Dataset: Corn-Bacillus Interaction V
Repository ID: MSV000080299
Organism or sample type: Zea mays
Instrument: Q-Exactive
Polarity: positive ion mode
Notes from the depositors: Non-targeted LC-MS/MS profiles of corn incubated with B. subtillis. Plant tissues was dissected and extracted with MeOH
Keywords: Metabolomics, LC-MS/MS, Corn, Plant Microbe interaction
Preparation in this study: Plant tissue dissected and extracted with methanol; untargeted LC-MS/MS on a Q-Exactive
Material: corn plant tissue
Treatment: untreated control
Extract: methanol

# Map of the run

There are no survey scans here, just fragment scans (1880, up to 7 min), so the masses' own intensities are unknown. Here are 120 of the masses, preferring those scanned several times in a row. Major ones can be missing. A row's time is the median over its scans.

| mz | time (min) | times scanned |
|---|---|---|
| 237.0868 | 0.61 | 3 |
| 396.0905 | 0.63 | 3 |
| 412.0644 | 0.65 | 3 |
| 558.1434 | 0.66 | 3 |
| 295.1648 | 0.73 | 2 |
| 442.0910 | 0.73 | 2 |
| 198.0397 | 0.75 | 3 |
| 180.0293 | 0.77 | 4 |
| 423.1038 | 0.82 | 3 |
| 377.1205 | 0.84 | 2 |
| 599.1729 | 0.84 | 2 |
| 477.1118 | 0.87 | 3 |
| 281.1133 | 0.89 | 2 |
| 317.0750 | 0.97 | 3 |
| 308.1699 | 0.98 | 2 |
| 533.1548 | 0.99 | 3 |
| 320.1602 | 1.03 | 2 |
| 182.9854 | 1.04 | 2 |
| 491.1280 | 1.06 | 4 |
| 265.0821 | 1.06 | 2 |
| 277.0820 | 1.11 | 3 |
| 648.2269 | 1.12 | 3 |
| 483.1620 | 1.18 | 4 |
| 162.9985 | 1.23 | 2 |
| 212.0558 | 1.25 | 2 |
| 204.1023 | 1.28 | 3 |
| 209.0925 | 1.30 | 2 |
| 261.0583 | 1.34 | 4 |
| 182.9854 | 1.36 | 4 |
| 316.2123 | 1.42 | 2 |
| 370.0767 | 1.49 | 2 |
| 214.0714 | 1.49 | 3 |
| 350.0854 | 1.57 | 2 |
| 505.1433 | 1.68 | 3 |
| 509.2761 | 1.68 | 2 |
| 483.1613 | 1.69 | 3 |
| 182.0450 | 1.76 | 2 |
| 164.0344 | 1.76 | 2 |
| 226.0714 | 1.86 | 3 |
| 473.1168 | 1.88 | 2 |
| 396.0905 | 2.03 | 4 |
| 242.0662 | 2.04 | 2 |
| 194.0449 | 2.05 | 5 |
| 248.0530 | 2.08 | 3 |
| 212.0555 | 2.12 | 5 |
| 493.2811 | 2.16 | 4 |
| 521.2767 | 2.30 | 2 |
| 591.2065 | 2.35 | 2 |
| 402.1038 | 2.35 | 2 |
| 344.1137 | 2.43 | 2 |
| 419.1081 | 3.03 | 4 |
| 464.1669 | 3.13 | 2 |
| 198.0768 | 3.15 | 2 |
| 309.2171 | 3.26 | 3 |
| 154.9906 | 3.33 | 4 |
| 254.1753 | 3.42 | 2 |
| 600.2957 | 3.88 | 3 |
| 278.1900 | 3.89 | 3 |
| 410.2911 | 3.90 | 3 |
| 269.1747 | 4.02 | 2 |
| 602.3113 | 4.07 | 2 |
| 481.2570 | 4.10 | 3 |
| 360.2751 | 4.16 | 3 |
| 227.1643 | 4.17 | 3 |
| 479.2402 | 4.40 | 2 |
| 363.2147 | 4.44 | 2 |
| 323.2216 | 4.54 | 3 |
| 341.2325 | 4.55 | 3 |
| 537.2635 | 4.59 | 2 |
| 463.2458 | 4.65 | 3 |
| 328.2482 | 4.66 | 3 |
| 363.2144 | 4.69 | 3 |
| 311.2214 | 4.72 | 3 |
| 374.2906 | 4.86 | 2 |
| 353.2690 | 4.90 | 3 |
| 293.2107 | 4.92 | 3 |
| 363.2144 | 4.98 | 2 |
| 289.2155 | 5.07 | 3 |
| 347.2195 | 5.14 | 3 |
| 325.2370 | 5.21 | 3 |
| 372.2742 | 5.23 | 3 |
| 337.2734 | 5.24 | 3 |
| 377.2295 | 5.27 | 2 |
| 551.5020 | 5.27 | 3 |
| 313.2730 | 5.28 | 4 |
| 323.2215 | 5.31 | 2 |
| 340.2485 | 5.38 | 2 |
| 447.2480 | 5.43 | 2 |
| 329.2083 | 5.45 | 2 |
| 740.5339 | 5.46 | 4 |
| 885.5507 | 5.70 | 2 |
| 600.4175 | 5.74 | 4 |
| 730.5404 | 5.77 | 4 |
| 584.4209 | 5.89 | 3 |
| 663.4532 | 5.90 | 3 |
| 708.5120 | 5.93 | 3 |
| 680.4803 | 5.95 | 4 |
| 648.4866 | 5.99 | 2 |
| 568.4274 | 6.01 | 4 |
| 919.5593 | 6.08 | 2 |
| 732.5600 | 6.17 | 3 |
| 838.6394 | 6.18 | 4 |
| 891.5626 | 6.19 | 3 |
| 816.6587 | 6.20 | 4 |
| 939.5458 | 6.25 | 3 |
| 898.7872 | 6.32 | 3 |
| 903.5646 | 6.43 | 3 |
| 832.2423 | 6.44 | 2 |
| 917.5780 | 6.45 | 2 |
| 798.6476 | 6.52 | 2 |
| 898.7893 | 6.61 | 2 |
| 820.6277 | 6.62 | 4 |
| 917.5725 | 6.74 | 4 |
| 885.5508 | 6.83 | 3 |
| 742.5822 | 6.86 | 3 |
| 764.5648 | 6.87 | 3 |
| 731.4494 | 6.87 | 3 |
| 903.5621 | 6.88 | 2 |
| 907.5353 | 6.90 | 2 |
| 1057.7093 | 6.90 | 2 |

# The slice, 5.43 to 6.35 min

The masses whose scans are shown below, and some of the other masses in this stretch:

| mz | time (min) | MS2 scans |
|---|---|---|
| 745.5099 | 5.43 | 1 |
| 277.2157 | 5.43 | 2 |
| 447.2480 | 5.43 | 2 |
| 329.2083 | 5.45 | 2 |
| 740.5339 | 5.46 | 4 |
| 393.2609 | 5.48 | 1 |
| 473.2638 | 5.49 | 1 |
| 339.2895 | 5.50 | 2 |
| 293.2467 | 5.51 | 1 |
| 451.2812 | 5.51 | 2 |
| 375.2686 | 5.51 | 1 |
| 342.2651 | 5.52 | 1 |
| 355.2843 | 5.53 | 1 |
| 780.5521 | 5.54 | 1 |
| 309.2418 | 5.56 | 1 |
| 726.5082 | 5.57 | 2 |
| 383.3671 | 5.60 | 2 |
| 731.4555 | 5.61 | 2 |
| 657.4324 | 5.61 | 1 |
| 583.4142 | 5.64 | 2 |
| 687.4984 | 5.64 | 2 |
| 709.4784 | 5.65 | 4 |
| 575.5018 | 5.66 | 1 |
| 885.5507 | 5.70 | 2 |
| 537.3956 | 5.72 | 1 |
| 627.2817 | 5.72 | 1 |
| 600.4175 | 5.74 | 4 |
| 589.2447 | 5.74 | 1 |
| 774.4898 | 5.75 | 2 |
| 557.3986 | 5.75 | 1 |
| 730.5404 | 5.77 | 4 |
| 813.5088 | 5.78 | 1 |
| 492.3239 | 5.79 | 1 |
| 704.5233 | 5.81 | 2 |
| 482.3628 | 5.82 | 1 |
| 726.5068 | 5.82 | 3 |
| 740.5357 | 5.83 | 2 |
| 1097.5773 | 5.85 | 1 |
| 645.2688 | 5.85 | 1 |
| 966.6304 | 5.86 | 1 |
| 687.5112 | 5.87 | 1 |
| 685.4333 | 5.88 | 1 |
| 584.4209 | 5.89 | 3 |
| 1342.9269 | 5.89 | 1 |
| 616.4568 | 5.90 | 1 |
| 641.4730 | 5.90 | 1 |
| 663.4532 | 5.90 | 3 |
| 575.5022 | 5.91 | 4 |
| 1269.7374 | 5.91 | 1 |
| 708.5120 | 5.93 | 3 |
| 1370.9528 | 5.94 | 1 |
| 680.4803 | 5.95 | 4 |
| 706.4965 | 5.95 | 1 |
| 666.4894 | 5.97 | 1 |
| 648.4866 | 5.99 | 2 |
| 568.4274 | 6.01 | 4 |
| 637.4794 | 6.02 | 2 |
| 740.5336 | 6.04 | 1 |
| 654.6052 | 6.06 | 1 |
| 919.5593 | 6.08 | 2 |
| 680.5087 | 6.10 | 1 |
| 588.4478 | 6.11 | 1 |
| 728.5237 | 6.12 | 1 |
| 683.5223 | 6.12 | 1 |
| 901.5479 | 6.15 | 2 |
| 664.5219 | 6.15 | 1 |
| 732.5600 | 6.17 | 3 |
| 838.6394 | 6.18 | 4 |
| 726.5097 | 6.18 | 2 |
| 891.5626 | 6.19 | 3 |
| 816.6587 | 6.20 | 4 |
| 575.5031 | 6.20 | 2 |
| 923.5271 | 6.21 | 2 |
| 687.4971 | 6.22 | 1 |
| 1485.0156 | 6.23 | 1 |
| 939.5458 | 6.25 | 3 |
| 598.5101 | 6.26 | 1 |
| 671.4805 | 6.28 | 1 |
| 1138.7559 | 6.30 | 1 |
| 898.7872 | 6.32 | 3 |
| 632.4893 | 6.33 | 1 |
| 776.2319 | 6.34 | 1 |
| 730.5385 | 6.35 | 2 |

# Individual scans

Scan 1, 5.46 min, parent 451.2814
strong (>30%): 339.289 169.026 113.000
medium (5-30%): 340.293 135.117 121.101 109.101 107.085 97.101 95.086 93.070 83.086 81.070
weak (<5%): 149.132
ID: Tentatively CCCCCCCCC=CCCCCCCCC(=O)OCC(O)COP(=O)(O)OC or a related isomer (C22H43O7P, [M+H]+).
Assigned peaks: 81.070 C6H9+; 83.086 C6H11+; 93.070 C7H9+; 95.086 C7H11+; 97.101 C7H13+; 107.085 C8H11+; 109.101 C8H13+; 113.000 CH6O4P+; 121.101 C9H13+; 135.117 C10H15+; 149.132 C11H17+; 169.026 C4H10O5P+; 339.289 C21H39O3+

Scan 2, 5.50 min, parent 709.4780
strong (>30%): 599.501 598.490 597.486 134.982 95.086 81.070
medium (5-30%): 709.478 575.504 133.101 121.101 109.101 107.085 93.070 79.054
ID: Likely formula C38H71O8P ([M+Na]+, ion C38H71NaO8P+).
Assigned peaks: 79.054 C6H7+; 81.070 C6H9+; 93.070 C7H9+; 95.086 C7H11+; 107.085 C8H11+; 109.101 C8H13+; 121.101 C9H13+; 133.101 C10H13+; 134.982 CH5NaO4P+; 598.490 C37H67NaO4+•; 599.501 C37H68NaO4+; 709.478 precursor

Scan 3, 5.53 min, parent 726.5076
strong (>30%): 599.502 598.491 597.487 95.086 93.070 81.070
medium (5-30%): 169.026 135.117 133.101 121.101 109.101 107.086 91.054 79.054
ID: Tentatively CCC=CCC=CCC=CCCCCCCCC(=O)OC(COC(=O)CCCCCCCC=CCC=CCCCCC)COP(=O)(O)OC or a related isomer (C40H69O8P, [M+NH4]+).
Assigned peaks: 79.054 C6H7+; 81.070 C6H9+; 91.054 C7H7+; 93.070 C7H9+; 95.086 C7H11+; 107.086 C8H11+; 109.101 C8H13+; 121.101 C9H13+; 133.101 C10H13+; 135.117 C10H15+; 169.026 C4H10O5P+; 599.502 C39H67O4+

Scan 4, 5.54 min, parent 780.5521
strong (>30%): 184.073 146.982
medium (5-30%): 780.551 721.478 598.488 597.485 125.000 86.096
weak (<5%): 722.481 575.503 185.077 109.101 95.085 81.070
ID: The ion is C42H80NNaO8P+.
Assigned peaks: 86.096 C5H12N+; 146.982 C2H5NaO4P+; 721.478 C39H71NaO8P+ loss of C3H9N; 780.551 precursor

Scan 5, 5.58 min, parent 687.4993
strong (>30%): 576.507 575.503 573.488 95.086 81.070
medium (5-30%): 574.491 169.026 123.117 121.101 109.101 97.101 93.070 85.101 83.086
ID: Best ion formula, uncertain: C38H72O8P+. A better scan would help confirm this.
Possible structures for C38H71O8P [M+H]+ (probability): CCCCCC=CCC=CCCCCCCCC(=O)OC(COC(=O)CCCCCCCCCCCCCCC)COP(=O)(O)OC (0.13); CCCCCCCC=CCCCCCCCC(=O)OCC(COP(=O)(O)OC)OC(=O)CCCCCCCC=CCCCCCCC (0.03); not listed (0.84)
Assigned peaks: 81.070 C6H9+; 83.086 C6H11+; 85.101 C6H13+; 93.070 C7H9+; 95.086 C7H11+; 97.101 C7H13+; 109.101 C8H13+; 121.101 C9H13+; 123.117 C9H15+; 169.026 C4H10O5P+; 573.488 C37H65O4+; 575.503 C37H67O4+

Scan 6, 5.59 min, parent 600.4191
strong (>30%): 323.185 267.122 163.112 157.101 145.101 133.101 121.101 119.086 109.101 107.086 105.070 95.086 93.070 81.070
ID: By mass alone: 157.101 C12H13+, 145.101 C11H13+, 133.101 C10H13+, 121.101 C9H13+, 119.086 C9H11+, 109.101 C8H13+, 107.086 C8H11+, 105.070 C8H9+, 95.086 C7H11+, 93.070 C7H9+, 81.070 C6H9+. No confident formula. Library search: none.

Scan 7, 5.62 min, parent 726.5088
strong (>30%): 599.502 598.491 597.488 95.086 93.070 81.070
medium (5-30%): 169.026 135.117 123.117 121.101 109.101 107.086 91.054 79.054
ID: Tentatively CCC=CCC=CCC=CCCCCCCCC(=O)OC(COC(=O)CCCCCCCC=CCC=CCCCCC)COP(=O)(O)OC or a related isomer (C40H69O8P, [M+NH4]+). Likely class: Glycerophospholipids.
Assigned peaks: 79.054 C6H7+; 81.070 C6H9+; 91.054 C7H7+; 93.070 C7H9+; 95.086 C7H11+; 107.086 C8H11+; 109.101 C8H13+; 121.101 C9H13+; 123.117 C9H15+; 135.117 C10H15+; 169.026 C4H10O5P+; 599.502 C39H67O4+

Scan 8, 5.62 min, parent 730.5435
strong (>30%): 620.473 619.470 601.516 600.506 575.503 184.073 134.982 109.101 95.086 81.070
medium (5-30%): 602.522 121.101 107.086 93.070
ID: Likely formula C40H76NO8P ([M+H]+, ion C40H77NO8P+). A better scan would help confirm this.
Possible structures for C40H76NO8P [M+H]+ (probability): PE-NMe(18:2(9Z,12Z)/16:0), CCCCCC=CCC=CCCCCCCCC(=O)OCC(COP(=O)(O)OCCNC)OC(=O)CCCCCCCCCCCCCCC (0.09); PE-NMe(16:0/18:2(9Z,12Z)), CCCCCC=CCC=CCCCCCCCC(=O)OC(COC(=O)CCCCCCCCCCCCCCC)COP(=O)(O)OCCNC (0.05); not listed (0.86)
Assigned peaks: 81.070 C6H9+; 93.070 C7H9+; 95.086 C7H11+; 107.086 C8H11+; 109.101 C8H13+; 121.101 C9H13+; 184.073 C5H15NO4P+; 575.503 C37H67O4+; 601.516 C39H69O4+; 619.470 C34H68O7P+

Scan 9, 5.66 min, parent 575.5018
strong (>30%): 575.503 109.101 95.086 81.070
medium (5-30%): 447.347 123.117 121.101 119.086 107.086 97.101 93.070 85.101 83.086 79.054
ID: Candidate ion formulas, none certain: C37H67O4+ 0.68. Under C37H67O4+: assigned product ions: 447.347 C28H47O4+, 123.117 C9H15+, 121.101 C9H13+, 119.086 C9H11+, 109.101 C8H13+, 107.086 C8H11+, 97.101 C7H13+, 95.086 C7H11+, 93.070 C7H9+, 85.101 C6H13+, 83.086 C6H11+, 81.070 C6H9+, 79.054 C6H7+. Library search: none.

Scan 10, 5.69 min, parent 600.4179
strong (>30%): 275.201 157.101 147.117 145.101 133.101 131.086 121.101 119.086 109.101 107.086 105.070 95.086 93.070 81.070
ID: By mass alone: 157.101 C12H13+, 147.117 C11H15+, 145.101 C11H13+, 133.101 C10H13+, 131.086 C10H11+, 121.101 C9H13+, 119.086 C9H11+, 109.101 C8H13+, 107.086 C8H11+, 105.070 C8H9+, 95.086 C7H11+, 93.070 C7H9+, 81.070 C6H9+. Candidate ion formulas, none certain: C36H59NO4P+ 0.16. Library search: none.

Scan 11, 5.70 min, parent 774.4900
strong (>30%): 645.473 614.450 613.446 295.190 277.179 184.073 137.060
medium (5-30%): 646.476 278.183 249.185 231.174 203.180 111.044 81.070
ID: By mass alone: 81.070 C6H9+. No confident formula. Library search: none.

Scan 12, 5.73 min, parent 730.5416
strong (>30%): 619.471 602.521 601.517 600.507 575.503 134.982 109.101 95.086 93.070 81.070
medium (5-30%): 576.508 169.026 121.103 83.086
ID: Likely formula C40H76NO8P ([M+H]+, ion C40H77NO8P+). Likely class: Glycerophospholipids. A better scan would help confirm this.
Possible structures for C40H76NO8P [M+H]+ (probability): PE-NMe(18:2(9Z,12Z)/16:0), CCCCCC=CCC=CCCCCCCCC(=O)OCC(COP(=O)(O)OCCNC)OC(=O)CCCCCCCCCCCCCCC (0.09); PE-NMe(16:0/18:2(9Z,12Z)), CCCCCC=CCC=CCCCCCCCC(=O)OC(COC(=O)CCCCCCCCCCCCCCC)COP(=O)(O)OCCNC (0.05); not listed (0.86)
Assigned peaks: 81.070 C6H9+; 83.086 C6H11+; 93.070 C7H9+; 95.086 C7H11+; 109.101 C8H13+; 169.026 C4H10O5P+; 575.503 C37H67O4+; 601.517 C39H69O4+; 619.471 C34H68O7P+

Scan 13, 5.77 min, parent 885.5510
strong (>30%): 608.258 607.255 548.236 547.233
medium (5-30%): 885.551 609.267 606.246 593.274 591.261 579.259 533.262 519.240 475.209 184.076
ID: Likely formula C55H72N4O6 ([M+H]+, ion C55H73N4O6+). Likely class: Tetrapyrroles and derivatives.
Assigned peaks: 184.076 C12H10NO+; 475.209 C29H31O6+; 519.240 C32H31N4O3+; 533.262 C31H37N2O6+; 547.233 C33H31N4O4+; 579.259 C34H35N4O5+; 591.261 C35H35N4O5+; 593.274 C35H37N4O5+; 606.246 C35H34N4O6+•; 607.255 C35H35N4O6+; 885.551 precursor

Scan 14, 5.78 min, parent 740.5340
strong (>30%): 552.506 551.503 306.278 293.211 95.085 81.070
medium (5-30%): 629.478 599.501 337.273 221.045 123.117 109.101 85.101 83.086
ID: By mass alone: 123.117 C9H15+, 109.101 C8H13+, 95.085 C7H11+, 85.101 C6H13+, 83.086 C6H11+, 81.070 C6H9+. Candidate ion formulas, none certain: C41H74NO10+ 0.18. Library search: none.

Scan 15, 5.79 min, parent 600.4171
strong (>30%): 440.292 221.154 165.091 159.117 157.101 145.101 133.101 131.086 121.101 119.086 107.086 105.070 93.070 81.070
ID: By mass alone: 159.117 C12H15+, 157.101 C12H13+, 145.101 C11H13+, 133.101 C10H13+, 131.086 C10H11+, 121.101 C9H13+, 119.086 C9H11+, 107.086 C8H11+, 105.070 C8H9+, 93.070 C7H9+, 81.070 C6H9+. Candidate ion formulas, none certain: C36H59NO4P+ 0.13. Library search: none.

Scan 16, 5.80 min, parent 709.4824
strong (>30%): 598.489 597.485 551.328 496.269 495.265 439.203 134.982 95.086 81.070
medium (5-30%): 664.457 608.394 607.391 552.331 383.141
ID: Best ion formula, uncertain: C38H71NaO8P+. A better scan would help confirm this.
Possible structures for C38H71O8P [M+Na]+ (probability): CCCCCC=CCC=CCCCCCCCC(=O)OC(COC(=O)CCCCCCCCCCCCCCC)COP(=O)(O)OC (0.06); CCCC=CCC=CCCCCCCCC(=O)OC(COC(=O)CCCCCCCCCCCCCCCCC)COP(=O)(O)OC (0.03); CCCCCCC=CCC=CCCCCCCCC(=O)OC(COC(=O)CCCCCCCCCCCCCC)COP(=O)(O)OC (0.03); not listed (0.88)
Assigned peaks: 81.070 C6H9+; 95.086 C7H11+; 134.982 CH5NaO4P+

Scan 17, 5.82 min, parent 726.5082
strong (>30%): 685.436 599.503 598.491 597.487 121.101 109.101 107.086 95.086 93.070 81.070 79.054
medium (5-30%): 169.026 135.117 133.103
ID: Best ion formula, uncertain: C38H74NNaO8P+. Another ion of the same compound would help confirm this.
Assigned peaks: 79.054 C6H7+; 81.070 C6H9+; 93.070 C7H9+; 95.086 C7H11+; 107.086 C8H11+; 109.101 C8H13+; 121.101 C9H13+; 135.117 C10H15+; 598.491 C33H70NNaO4P+; 599.503 C37H68NaO4+

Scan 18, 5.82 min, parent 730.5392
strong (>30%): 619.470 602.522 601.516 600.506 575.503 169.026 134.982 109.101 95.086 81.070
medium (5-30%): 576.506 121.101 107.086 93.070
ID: Likely formula C40H76NO8P ([M+H]+, ion C40H77NO8P+). A better scan would help confirm this.
Possible structures for C40H76NO8P [M+H]+ (probability): PE-NMe(18:2(9Z,12Z)/16:0), CCCCCC=CCC=CCCCCCCCC(=O)OCC(COP(=O)(O)OCCNC)OC(=O)CCCCCCCCCCCCCCC (0.09); PE-NMe(16:0/18:2(9Z,12Z)), CCCCCC=CCC=CCCCCCCCC(=O)OC(COC(=O)CCCCCCCCCCCCCCC)COP(=O)(O)OCCNC (0.05); not listed (0.86)
Assigned peaks: 81.070 C6H9+; 93.070 C7H9+; 95.086 C7H11+; 107.086 C8H11+; 109.101 C8H13+; 121.101 C9H13+; 169.026 C4H10O5P+; 575.503 C37H67O4+; 601.516 C39H69O4+; 619.470 C34H68O7P+

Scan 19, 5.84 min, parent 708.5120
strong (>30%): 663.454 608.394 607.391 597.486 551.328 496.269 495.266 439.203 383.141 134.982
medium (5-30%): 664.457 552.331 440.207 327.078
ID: Neutral losses: C2H7N to 663.454. No confident formula. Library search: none.

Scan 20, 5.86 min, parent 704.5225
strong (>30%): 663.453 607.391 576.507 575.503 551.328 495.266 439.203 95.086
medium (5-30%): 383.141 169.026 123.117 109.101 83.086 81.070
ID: Tentatively CCCCC=CCC=CCCCCCCCC(=O)OC(COC(=O)CCCCCCCCCCCCCCCC)COP(=O)(O)OC or a related isomer (C38H71O8P, [M+NH4]+).

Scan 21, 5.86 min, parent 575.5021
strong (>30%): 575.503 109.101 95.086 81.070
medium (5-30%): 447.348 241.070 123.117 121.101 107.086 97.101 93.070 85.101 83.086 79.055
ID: Likely formula C37H68O5 ([M+H-H2O]+, ion C37H67O4+).
Assigned peaks: 79.055 C6H7+; 81.070 C6H9+; 83.086 C6H11+; 85.101 C6H13+; 93.070 C7H9+; 95.086 C7H11+; 97.101 C7H13+; 107.086 C8H11+; 109.101 C8H13+; 121.101 C9H13+; 123.117 C9H15+; 447.348 C28H47O4+; 575.503 precursor

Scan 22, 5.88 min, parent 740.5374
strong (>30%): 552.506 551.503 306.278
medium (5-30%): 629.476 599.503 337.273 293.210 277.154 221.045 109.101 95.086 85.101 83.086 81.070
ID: By mass alone: 109.101 C8H13+, 95.086 C7H11+, 85.101 C6H13+, 83.086 C6H11+, 81.070 C6H9+. No confident formula. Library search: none.

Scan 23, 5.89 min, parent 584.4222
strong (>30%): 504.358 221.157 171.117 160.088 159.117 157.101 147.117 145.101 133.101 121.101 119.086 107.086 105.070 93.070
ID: By mass alone: 171.117 C13H15+, 159.117 C12H15+, 157.101 C12H13+, 147.117 C11H15+, 145.101 C11H13+, 133.101 C10H13+, 121.101 C9H13+, 119.086 C9H11+, 107.086 C8H11+, 105.070 C8H9+, 93.070 C7H9+. No confident formula. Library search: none.

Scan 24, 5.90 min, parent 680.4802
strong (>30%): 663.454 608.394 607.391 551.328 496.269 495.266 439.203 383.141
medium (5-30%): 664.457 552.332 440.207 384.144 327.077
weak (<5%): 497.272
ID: Likely Tris(2,4-di-tert-butylphenyl)phosphate, CC(C)(C)c1ccc(OP(=O)(Oc2ccc(C(C)(C)C)cc2C(C)(C)C)Oc2ccc(C(C)(C)C)cc2C(C)(C)C)c(C(C)(C)C)c1 (C42H63O4P, [M+NH4]+). Likely class: Organic phosphoric acids and derivatives.
Possible structures for C42H63O4P [M+NH4]+ (probability): Tris(2,4-di-tert-butylphenyl)phosphate, CC(C)(C)c1ccc(OP(=O)(Oc2ccc(C(C)(C)C)cc2C(C)(C)C)Oc2ccc(C(C)(C)C)cc2C(C)(C)C)c(C(C)(C)C)c1 (0.86); not listed (0.14)
Assigned peaks: 327.077 C18H16O4P+; 383.141 C22H24O4P+; 439.203 C26H32O4P+; 495.266 C30H40O4P+; 551.328 C34H48O4P+; 607.391 C38H56O4P+ loss of C4H11N; 663.454 C42H64O4P+ loss of NH3

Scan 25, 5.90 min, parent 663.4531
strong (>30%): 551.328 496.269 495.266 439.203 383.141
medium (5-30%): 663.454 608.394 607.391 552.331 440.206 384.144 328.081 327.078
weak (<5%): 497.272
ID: Comes out with scan 24, and together they fit one molecule, C42H63O4P, as [M+NH4]+ there and [M+H]+ here. [M+H]+, C42H63O4P, CC(C)(C)c1ccc(OP(=O)(Oc2ccc(C(C)(C)C)cc2C(C)(C)C)Oc2ccc(C(C)(C)C)cc2C(C)(C)C)c(C(C)(C)C)c1, Tris(2,4-di-tert-butylphenyl)phosphate [level 2].
Assigned peaks: 327.078 C18H16O4P+; 383.141 C22H24O4P+; 439.203 C26H32O4P+; 495.266 C30H40O4P+; 551.328 C34H48O4P+; 607.391 C38H56O4P+ loss of C4H8; 663.454 precursor

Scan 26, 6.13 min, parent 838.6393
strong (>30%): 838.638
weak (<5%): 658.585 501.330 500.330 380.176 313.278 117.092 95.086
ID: Likely the lipid HexCer 40:1;O4 (C46H89NO10, [M+Na]+). Another ion of the same compound would help confirm this.
Assigned peaks: 95.086 C7H11+; 117.092 C6H13O2+; 313.278 C22H35N+•; 838.638 precursor

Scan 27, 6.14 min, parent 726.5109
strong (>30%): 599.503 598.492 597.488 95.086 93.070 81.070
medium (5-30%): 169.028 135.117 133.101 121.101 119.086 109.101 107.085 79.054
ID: Tentatively CCC=CCC=CCC=CCCCCCCCC(=O)OC(COC(=O)CCCCCCCC=CCC=CCCCCC)COP(=O)(O)OC or a related isomer (C40H69O8P, [M+NH4]+).
Assigned peaks: 79.054 C6H7+; 81.070 C6H9+; 93.070 C7H9+; 95.086 C7H11+; 107.085 C8H11+; 109.101 C8H13+; 119.086 C9H11+; 121.101 C9H13+; 133.101 C10H13+; 135.117 C10H15+; 599.503 C39H67O4+

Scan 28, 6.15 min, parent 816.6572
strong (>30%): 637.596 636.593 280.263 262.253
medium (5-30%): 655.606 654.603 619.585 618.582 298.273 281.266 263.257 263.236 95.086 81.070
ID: Elutes with scan 26, and together they fit one molecule, C46H89NO10, as [M+Na]+ there and [M+H]+ here. Tentatively the lipid HexCer 40:1;O4 (C46H89NO10, [M+H]+).
Assigned peaks: 81.070 C6H9+; 95.086 C7H11+; 262.253 C18H32N+; 263.236 C18H31O+; 280.263 C18H34NO+; 298.273 C18H36NO2+; 618.582 C40H76NO3+; 619.585 C44H75O+; 636.593 C40H78NO4+; 637.596 C44H77O2+; 654.603 C40H80NO5+; 655.606 C44H79O3+

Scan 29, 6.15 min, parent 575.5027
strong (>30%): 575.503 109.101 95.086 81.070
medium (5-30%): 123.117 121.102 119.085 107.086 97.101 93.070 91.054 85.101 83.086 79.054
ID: Candidate ion formulas, none certain: C37H67O4+ 0.65. Under C37H67O4+: assigned ions: 123.117 C9H15+, 121.102 C9H13+, 119.085 C9H11+, 109.101 C8H13+, 107.086 C8H11+, 97.101 C7H13+, 95.086 C7H11+, 93.070 C7H9+, 91.054 C7H7+, 85.101 C6H13+, 83.086 C6H11+, 81.070 C6H9+, 79.054 C6H7+. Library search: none.

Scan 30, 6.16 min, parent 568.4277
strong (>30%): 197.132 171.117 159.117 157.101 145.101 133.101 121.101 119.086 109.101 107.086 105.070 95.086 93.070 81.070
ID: By mass alone: 171.117 C13H15+, 159.117 C12H15+, 157.101 C12H13+, 145.101 C11H13+, 133.101 C10H13+, 121.101 C9H13+, 119.086 C9H11+, 109.101 C8H13+, 107.086 C8H11+, 105.070 C8H9+, 95.086 C7H11+, 93.070 C7H9+, 81.070 C6H9+. Candidate ion formulas, none certain: C36H59NO2P+ 0.08. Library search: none.

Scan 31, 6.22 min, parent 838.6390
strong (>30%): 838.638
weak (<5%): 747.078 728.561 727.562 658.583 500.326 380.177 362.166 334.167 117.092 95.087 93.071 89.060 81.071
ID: Likely the lipid HexCer 40:1;O4 (C46H89NO10, [M+Na]+). Another ion of the same compound would help confirm this.
Assigned peaks: 81.071 C6H9+; 93.071 C7H9+; 95.087 C7H11+; 117.092 C6H13O2+; 334.167 C18H24NO5+; 728.561 C39H79NNaO9+; 838.638 precursor

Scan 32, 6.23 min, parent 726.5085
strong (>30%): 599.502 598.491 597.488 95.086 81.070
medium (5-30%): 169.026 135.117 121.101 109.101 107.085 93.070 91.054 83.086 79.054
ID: Tentatively CCC=CCC=CCC=CCCCCCCCC(=O)OC(COC(=O)CCCCCCCC=CCC=CCCCCC)COP(=O)(O)OC or a related isomer (C40H69O8P, [M+NH4]+).
Assigned peaks: 79.054 C6H7+; 81.070 C6H9+; 83.086 C6H11+; 91.054 C7H7+; 93.070 C7H9+; 95.086 C7H11+; 107.085 C8H11+; 109.101 C8H13+; 121.101 C9H13+; 135.117 C10H15+; 169.026 C4H10O5P+; 599.502 C39H67O4+

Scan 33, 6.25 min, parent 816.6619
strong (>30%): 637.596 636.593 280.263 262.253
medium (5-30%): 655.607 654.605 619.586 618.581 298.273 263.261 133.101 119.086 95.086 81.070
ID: Elutes with scan 26, and together they fit one molecule, C46H89NO10, as [M+Na]+ there and [M+H]+ here. So this ion is probably C46H90NO10+.
Assigned peaks: 81.070 C6H9+; 95.086 C7H11+; 119.086 C9H11+; 133.101 C10H13+; 262.253 C18H32N+; 280.263 C18H34NO+; 298.273 C18H36NO2+; 618.581 C40H76NO3+; 619.586 C44H75O+; 636.593 C40H78NO4+; 637.596 C44H77O2+; 654.605 C40H80NO5+

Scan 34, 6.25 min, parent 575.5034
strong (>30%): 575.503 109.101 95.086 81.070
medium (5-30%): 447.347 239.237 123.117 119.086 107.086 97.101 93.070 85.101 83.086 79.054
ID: Best ion formula, uncertain: C37H67O4+. This spectrum alone may not be enough to confirm it.
Assigned peaks: 79.054 C6H7+; 81.070 C6H9+; 83.086 C6H11+; 85.101 C6H13+; 93.070 C7H9+; 95.086 C7H11+; 97.101 C7H13+; 107.086 C8H11+; 109.101 C8H13+; 119.086 C9H11+; 123.117 C9H15+; 239.237 C16H31O+; 447.347 C28H47O4+; 575.503 precursor

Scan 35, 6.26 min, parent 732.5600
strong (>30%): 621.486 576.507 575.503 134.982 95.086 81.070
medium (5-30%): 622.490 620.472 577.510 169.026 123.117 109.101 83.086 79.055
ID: Best ion formula, uncertain: C40H79NO8P+.
Assigned peaks: 79.055 C6H7+; 81.070 C6H9+; 83.086 C6H11+; 95.086 C7H11+; 109.101 C8H13+; 123.117 C9H15+; 169.026 C4H10O5P+; 575.503 C37H67O4+; 621.486 C34H70O7P+

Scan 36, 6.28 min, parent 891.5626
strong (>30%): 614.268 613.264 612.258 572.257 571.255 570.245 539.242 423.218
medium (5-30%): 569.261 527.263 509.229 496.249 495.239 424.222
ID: No confident formula. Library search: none.

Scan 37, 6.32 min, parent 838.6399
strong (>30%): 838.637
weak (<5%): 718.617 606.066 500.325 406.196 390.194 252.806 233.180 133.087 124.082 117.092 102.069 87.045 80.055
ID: Best ion formula, uncertain: C46H89NNaO10+. Another ion of the same compound would help confirm this.

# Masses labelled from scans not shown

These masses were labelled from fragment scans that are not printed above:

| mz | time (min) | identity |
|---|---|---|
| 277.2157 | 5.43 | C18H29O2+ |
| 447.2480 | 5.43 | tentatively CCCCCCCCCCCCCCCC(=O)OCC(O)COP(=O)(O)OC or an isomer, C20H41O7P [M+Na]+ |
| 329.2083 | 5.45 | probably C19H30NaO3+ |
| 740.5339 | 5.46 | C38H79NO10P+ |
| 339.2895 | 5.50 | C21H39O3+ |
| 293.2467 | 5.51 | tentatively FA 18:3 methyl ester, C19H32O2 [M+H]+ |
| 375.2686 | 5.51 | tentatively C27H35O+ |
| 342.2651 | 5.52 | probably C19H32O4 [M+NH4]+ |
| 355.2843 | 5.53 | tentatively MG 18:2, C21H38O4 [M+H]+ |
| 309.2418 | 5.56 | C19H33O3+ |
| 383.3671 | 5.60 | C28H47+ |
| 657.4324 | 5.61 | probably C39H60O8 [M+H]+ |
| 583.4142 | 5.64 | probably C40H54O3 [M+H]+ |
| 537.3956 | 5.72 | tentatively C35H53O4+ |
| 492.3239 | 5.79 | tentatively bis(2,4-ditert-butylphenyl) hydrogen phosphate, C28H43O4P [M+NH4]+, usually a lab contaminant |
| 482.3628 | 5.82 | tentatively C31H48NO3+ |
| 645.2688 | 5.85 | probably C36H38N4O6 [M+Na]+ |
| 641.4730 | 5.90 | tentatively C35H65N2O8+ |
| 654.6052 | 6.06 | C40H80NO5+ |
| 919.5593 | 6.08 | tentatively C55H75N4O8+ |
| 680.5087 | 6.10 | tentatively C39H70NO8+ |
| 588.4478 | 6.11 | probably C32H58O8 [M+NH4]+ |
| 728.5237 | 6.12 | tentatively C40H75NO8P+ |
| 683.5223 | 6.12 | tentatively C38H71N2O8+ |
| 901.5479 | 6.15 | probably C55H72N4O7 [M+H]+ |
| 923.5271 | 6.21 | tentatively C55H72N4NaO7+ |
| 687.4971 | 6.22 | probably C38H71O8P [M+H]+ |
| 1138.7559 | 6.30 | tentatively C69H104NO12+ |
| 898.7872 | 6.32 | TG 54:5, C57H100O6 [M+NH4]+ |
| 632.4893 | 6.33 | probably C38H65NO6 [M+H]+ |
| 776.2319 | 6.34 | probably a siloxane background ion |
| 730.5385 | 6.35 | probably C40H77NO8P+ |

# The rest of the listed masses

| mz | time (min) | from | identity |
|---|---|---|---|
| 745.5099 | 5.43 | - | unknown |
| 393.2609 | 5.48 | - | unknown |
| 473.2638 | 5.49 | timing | probably [M+Na]+ of the molecule that gives 451.2812 (tentatively CCCCCCCCC=CCCCCCCCC(=O)OCC(O)COP(=O)(O)OC or an isomer) |
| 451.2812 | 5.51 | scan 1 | tentatively CCCCCCCCC=CCCCCCCCC(=O)OCC(O)COP(=O)(O)OC or an isomer, C22H43O7P [M+H]+ |
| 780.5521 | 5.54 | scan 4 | C42H80NNaO8P+ |
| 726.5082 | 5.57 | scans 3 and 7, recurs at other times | tentatively CCC=CCC=CCC=CCCCCCCCC(=O)OC(COC(=O)CCCCCCCC=CCC=CCCCCC)COP(=O)(O)OC or an isomer, C40H69O8P [M+NH4]+ (perhaps background, or a peak's tail) |
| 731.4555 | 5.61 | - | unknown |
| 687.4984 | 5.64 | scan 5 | tentatively C38H72O8P+ |
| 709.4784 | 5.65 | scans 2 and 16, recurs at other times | probably C38H71O8P [M+Na]+ (perhaps background, or a peak's tail) |
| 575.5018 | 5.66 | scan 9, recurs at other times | unknown (perhaps background, or a peak's tail) |
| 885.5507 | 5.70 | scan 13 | probably C55H72N4O6 [M+H]+ |
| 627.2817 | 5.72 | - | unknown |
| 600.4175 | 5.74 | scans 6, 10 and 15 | unknown |
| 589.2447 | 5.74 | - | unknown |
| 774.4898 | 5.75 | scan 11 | unknown |
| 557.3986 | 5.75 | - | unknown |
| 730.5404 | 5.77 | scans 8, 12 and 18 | probably C40H76NO8P [M+H]+ |
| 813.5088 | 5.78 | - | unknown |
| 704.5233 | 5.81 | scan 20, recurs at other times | tentatively CCCCC=CCC=CCCCCCCCC(=O)OC(COC(=O)CCCCCCCCCCCCCCCC)COP(=O)(O)OC or an isomer, C38H71O8P [M+NH4]+ (perhaps background, or a peak's tail) |
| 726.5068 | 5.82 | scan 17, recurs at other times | tentatively C38H74NNaO8P+ (perhaps background, or a peak's tail) |
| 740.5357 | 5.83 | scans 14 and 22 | unknown |
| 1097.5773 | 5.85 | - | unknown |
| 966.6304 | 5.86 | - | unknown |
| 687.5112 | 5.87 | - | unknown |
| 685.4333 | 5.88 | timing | probably [M+Na]+ of the molecule that gives 663.4532 (putatively Tris(2,4-di-tert-butylphenyl)phosphate), usually a lab contaminant |
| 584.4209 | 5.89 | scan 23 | unknown |
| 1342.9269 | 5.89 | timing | probably [2M+NH4]+ of the molecule that gives 663.4532 (putatively Tris(2,4-di-tert-butylphenyl)phosphate), usually a lab contaminant |
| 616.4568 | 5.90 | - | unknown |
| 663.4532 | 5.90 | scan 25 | putatively Tris(2,4-di-tert-butylphenyl)phosphate, C42H63O4P [M+H]+, usually a lab contaminant |
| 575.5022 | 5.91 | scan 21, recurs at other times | probably C37H68O5 [M+H-H2O]+ (perhaps background, or a peak's tail) |
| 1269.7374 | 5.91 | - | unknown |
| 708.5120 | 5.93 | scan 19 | unknown |
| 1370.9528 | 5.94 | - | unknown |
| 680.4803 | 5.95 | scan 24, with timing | probably [M+NH4]+ of the molecule that gives 663.4532 (putatively Tris(2,4-di-tert-butylphenyl)phosphate), usually a lab contaminant |
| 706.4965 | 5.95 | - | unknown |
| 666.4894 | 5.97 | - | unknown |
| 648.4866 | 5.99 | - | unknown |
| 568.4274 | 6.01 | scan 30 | unknown |
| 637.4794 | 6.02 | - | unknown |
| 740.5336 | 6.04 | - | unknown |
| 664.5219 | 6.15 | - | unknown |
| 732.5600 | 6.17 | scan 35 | tentatively C40H79NO8P+ |
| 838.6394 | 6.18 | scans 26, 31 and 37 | likely HexCer 40:1;O4, C46H89NO10 [M+Na]+ |
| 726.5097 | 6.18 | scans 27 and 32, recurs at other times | tentatively CCC=CCC=CCC=CCCCCCCCC(=O)OC(COC(=O)CCCCCCCC=CCC=CCCCCC)COP(=O)(O)OC or an isomer, C40H69O8P [M+NH4]+ (perhaps background, or a peak's tail) |
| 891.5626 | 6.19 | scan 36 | unknown |
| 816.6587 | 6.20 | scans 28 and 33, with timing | probably [M+H]+ of the molecule that gives 838.6394 (likely HexCer 40:1;O4) |
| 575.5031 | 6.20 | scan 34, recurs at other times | tentatively C37H67O4+ (perhaps background, or a peak's tail) |
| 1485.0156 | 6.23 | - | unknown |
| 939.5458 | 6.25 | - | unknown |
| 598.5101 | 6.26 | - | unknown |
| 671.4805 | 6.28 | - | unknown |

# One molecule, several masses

- At 5.51 min, 2 masses probably come from one molecule, tentatively CCCCCCCCC=CCCCCCCCC(=O)OCC(O)COP(=O)(O)OC or an isomer (C22H43O7P): 451.2812 [M+H]+ and 473.2638 [M+Na]+.
- At 5.90 min, 4 masses probably come from one molecule, putatively Tris(2,4-di-tert-butylphenyl)phosphate (C42H63O4P), usually a lab contaminant: 663.4532 [M+H]+, 685.4333 [M+Na]+, 680.4803 [M+NH4]+ and 1342.9269 [2M+NH4]+.
- At 6.18 min, 2 masses probably come from one molecule, likely HexCer 40:1;O4 (C46H89NO10): 838.6394 [M+Na]+ and 816.6587 [M+H]+.